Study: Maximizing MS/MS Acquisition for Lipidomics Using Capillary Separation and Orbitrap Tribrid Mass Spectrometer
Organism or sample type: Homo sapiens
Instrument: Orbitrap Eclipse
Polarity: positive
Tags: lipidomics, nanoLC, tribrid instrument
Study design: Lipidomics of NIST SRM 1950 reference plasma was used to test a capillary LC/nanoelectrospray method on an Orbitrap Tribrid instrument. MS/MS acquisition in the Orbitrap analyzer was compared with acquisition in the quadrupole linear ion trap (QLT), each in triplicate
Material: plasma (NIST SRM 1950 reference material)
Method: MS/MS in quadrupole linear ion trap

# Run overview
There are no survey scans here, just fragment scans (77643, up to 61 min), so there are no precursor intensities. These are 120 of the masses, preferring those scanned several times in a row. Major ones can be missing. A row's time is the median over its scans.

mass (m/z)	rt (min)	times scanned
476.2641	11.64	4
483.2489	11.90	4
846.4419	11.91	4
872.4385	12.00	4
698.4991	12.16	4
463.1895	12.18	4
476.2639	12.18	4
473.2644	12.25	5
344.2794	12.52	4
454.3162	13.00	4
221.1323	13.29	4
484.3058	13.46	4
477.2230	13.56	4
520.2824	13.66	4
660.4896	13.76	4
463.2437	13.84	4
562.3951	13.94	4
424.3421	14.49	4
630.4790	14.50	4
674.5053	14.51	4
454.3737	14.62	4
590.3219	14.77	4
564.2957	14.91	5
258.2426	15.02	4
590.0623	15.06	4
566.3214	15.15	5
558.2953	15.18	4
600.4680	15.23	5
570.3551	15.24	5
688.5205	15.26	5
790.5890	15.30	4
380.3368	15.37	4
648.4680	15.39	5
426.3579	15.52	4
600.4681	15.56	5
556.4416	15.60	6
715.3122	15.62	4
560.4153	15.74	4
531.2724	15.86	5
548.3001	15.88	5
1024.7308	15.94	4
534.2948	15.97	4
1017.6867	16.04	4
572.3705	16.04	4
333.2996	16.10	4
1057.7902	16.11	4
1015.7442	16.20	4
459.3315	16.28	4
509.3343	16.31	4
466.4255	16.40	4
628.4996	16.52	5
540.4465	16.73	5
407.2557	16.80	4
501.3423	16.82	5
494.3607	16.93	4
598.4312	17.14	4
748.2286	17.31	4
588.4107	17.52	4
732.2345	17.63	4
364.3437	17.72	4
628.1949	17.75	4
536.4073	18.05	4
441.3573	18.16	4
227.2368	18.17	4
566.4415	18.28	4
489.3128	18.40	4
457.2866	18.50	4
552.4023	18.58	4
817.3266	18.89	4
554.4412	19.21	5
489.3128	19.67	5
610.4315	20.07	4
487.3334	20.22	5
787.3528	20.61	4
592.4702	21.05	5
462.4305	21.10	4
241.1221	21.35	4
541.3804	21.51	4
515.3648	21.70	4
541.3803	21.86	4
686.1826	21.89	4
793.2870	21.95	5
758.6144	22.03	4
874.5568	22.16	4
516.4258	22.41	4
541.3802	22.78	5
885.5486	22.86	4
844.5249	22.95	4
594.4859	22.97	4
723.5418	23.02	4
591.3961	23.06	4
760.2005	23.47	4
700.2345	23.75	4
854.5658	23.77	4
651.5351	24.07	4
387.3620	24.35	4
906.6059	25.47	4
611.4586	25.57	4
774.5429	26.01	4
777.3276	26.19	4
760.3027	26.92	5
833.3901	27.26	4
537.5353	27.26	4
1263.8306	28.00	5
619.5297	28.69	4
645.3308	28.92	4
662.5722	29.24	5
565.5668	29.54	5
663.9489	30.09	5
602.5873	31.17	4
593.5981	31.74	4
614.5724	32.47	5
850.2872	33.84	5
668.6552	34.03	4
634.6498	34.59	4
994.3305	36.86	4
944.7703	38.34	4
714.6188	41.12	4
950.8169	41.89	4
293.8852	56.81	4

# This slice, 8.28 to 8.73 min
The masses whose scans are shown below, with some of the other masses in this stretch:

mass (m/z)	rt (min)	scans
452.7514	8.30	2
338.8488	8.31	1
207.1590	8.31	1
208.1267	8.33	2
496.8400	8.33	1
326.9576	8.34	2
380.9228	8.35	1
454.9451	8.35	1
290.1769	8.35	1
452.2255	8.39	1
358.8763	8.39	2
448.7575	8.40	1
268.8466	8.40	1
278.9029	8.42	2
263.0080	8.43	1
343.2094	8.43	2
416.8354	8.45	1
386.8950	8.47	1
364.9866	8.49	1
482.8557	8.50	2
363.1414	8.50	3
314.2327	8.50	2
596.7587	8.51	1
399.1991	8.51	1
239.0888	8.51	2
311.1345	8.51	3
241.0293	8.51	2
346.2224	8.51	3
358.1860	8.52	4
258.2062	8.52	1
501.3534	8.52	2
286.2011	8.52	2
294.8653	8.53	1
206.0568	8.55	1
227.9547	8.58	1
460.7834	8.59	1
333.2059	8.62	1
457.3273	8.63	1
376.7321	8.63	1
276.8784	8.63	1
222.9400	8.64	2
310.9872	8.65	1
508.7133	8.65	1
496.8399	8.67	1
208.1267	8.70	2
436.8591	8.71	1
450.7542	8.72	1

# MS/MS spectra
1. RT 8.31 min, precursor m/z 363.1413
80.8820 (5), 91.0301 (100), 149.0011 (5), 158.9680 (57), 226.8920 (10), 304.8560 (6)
Tentative composition C17H24NaO7+. This ion alone may not settle the call. Much of the strong signal is not assigned to this ion.

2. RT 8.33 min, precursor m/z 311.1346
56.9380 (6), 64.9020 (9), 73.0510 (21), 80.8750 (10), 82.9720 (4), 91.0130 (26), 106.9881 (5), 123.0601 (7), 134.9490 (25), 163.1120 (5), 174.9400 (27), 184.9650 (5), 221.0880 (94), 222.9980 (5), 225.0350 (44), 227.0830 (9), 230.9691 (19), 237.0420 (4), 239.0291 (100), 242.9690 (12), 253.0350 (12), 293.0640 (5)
Likely siloxane background ion. This scan alone may not settle the call.

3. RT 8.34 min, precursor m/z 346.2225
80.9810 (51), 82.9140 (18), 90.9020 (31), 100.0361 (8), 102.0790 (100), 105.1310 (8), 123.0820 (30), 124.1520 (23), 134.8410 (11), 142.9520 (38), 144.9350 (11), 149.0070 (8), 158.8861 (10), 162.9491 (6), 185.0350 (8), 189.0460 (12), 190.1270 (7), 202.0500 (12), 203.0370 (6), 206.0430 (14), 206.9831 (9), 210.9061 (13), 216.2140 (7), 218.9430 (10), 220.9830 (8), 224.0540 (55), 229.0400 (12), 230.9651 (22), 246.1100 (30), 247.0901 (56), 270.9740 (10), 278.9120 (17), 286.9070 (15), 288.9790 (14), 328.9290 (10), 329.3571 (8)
Tentative composition C17H32NO6+. Much of the strong signal is not assigned to this ion.

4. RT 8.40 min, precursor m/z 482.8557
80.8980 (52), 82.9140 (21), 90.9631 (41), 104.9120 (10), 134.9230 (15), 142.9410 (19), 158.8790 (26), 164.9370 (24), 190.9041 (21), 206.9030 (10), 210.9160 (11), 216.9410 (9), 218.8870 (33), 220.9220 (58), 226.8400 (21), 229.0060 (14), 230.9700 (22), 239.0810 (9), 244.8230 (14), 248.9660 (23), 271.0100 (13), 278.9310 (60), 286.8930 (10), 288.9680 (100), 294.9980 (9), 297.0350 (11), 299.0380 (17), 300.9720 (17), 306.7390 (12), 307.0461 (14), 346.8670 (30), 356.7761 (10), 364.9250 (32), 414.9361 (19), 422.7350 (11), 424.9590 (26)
Likely inorganic or metal-containing ion.

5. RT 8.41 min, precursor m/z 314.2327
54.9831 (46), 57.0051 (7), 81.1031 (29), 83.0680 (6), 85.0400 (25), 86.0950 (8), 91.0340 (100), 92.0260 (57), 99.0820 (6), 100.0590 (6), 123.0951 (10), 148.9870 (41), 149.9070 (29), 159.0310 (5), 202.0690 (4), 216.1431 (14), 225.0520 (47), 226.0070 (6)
Tentative composition C17H32NO4+. This scan alone may not settle the call. Much of the strong signal is not assigned to this ion.

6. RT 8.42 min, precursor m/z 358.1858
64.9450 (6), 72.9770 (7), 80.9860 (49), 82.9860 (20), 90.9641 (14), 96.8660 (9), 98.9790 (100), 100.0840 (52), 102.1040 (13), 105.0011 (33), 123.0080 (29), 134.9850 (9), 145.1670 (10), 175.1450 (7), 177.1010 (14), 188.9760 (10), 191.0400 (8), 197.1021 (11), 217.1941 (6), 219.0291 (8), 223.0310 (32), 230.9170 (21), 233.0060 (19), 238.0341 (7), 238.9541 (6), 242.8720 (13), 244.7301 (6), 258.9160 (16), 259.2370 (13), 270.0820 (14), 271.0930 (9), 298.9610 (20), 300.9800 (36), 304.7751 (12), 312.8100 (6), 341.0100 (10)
The ion is C17H28NO7+. This scan alone may not settle the call. Much of the strong signal is not assigned to this ion.

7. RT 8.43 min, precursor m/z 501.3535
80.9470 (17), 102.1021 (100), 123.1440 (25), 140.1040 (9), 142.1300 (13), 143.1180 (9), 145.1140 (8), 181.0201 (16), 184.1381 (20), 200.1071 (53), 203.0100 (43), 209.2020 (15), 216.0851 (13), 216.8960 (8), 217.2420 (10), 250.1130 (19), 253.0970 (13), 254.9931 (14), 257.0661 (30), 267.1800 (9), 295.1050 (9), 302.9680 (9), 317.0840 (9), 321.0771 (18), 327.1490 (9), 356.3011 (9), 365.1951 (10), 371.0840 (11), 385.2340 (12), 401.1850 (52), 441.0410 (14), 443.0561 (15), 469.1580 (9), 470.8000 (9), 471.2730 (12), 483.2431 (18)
Unassigned.

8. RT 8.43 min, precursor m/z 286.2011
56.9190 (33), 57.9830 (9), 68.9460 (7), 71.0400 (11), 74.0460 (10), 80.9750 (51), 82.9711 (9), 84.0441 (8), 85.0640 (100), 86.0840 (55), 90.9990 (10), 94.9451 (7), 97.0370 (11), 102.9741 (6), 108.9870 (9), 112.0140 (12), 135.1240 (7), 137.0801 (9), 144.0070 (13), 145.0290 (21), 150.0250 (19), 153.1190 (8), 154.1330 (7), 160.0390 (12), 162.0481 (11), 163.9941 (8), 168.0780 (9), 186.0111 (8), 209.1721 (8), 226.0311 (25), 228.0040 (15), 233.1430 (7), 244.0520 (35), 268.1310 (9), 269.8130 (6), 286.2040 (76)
No annotation.

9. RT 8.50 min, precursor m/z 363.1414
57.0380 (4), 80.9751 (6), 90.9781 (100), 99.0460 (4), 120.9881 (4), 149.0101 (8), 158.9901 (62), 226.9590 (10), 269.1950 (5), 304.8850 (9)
Tentative composition C17H24NaO7+.
Peak formulas, by exact mass: 158.9901: C3H4NaO6+; 90.9781: C3NaO2+

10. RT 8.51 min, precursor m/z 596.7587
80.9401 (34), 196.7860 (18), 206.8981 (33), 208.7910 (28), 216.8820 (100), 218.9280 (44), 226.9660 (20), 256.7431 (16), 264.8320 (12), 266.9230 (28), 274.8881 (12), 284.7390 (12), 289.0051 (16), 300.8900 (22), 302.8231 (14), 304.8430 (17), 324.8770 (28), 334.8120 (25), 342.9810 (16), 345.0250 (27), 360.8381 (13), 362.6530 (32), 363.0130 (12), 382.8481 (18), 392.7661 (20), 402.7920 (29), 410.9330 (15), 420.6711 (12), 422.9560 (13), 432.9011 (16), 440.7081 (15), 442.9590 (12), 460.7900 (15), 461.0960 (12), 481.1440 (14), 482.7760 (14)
Likely inorganic or metal-containing ion.

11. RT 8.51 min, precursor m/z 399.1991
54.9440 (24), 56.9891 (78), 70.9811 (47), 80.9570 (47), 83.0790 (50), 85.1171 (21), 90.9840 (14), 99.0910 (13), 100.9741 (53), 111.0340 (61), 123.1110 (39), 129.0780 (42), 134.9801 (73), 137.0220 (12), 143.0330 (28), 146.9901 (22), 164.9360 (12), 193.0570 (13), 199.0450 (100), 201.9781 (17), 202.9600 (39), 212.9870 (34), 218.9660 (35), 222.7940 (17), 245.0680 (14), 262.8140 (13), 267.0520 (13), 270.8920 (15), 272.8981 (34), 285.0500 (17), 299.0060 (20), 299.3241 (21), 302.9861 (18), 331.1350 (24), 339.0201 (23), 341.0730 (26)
Neutral losses: C5H8 to 331.1350.

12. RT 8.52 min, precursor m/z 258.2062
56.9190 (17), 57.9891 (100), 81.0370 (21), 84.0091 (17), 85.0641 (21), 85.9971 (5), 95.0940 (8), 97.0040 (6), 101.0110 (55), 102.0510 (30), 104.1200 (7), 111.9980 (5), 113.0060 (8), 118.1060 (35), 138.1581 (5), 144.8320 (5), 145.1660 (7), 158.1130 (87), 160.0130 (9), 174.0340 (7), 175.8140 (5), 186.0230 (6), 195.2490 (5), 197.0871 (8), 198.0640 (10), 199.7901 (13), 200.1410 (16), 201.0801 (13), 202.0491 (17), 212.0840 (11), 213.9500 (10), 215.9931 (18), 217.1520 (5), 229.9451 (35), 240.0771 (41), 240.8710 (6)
Tentative composition C14H28NO3+. Much of the strong signal is not assigned to this ion.

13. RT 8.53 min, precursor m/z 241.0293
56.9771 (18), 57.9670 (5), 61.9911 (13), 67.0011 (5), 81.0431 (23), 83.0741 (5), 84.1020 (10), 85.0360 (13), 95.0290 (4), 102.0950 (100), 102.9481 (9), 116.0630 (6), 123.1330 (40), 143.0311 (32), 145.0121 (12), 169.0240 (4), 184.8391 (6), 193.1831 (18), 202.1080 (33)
Tentative composition C12H10NaO2S+. This ion alone may not settle the call. Much of the strong signal is not assigned to this ion.

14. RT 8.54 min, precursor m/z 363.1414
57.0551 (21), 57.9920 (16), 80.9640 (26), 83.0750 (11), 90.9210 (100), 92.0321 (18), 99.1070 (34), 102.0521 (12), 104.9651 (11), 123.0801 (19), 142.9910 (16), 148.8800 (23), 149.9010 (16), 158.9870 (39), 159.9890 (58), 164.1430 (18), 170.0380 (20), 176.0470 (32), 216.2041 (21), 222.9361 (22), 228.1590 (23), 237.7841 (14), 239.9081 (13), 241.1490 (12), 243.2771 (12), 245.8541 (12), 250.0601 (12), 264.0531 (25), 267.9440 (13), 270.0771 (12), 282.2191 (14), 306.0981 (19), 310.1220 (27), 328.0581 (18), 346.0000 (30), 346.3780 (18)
Tentative composition C17H24NaO7+. This ion alone may not settle the call. Much of the strong signal is not assigned to this ion.

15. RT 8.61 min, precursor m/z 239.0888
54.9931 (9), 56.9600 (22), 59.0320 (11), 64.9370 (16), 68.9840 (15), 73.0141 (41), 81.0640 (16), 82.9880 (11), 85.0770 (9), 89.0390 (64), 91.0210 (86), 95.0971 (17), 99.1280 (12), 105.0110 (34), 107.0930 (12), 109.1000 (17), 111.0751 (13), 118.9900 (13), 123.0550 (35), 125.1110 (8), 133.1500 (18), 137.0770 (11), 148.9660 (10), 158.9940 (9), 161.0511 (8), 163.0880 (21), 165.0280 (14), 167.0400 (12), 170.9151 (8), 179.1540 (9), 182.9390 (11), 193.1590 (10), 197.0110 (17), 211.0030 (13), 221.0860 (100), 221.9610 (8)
Unknown.

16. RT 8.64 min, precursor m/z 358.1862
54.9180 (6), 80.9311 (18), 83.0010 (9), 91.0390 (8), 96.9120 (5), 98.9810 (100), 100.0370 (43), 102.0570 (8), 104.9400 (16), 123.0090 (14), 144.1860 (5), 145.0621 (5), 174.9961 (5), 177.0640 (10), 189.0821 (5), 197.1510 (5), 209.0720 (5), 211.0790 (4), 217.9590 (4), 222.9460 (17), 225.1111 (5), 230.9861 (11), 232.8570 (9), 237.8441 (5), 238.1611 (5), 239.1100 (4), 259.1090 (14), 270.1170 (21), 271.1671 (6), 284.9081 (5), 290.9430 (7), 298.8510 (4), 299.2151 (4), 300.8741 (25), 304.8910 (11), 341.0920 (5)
The ion is C17H28NO7+. This scan alone may not settle the call. Much of the strong signal is not assigned to this ion.

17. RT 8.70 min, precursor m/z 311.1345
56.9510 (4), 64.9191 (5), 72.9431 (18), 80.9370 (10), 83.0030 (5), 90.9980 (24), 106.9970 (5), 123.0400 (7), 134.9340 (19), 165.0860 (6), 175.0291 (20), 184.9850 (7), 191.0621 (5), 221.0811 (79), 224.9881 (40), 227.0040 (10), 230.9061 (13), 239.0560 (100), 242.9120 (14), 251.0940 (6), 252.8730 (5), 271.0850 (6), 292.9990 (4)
Likely siloxane background ion. This scan alone may not settle the call.

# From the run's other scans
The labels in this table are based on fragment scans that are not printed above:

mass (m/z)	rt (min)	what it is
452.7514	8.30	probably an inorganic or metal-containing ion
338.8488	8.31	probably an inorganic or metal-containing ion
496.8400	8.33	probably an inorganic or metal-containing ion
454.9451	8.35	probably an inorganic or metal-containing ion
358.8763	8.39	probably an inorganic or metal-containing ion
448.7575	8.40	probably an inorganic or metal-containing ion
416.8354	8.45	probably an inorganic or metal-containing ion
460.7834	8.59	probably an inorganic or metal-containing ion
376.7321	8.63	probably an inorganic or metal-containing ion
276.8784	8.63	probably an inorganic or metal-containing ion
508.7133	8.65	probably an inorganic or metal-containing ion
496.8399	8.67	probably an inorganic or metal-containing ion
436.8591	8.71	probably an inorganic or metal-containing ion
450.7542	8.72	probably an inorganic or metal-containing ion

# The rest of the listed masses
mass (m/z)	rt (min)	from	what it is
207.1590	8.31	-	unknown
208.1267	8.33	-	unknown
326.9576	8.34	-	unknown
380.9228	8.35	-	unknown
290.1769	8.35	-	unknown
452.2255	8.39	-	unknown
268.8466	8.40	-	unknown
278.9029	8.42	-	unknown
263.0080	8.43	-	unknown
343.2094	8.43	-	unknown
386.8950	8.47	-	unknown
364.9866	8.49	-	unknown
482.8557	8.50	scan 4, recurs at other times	probably an inorganic or metal-containing ion (perhaps background, or a peak's tail)
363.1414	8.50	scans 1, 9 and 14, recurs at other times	tentatively C17H24NaO7+ (the spectrum may be mixed) (perhaps background, or a peak's tail)
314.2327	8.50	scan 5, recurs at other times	tentatively C17H32NO4+ (the spectrum may be mixed) (perhaps background, or a peak's tail)
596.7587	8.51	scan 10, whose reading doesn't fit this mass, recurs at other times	unknown (perhaps background, or a peak's tail)
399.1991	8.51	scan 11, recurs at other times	unknown (perhaps background, or a peak's tail)
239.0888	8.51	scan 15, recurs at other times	unknown (perhaps background, or a peak's tail)
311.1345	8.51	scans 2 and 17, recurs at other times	probably a siloxane background ion (perhaps background, or a peak's tail)
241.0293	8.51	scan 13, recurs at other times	tentatively C12H10NaO2S+ (the spectrum may be mixed) (perhaps background, or a peak's tail)
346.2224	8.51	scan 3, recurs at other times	tentatively C17H32NO6+ (the spectrum may be mixed) (perhaps background, or a peak's tail)
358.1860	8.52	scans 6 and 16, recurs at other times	probably C17H28NO7+ (the spectrum may be mixed) (perhaps background, or a peak's tail)
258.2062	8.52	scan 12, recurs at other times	tentatively C14H28NO3+ (the spectrum may be mixed) (perhaps background, or a peak's tail)
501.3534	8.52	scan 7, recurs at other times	unknown (perhaps background, or a peak's tail)
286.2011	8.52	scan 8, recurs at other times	unknown (perhaps background, or a peak's tail)
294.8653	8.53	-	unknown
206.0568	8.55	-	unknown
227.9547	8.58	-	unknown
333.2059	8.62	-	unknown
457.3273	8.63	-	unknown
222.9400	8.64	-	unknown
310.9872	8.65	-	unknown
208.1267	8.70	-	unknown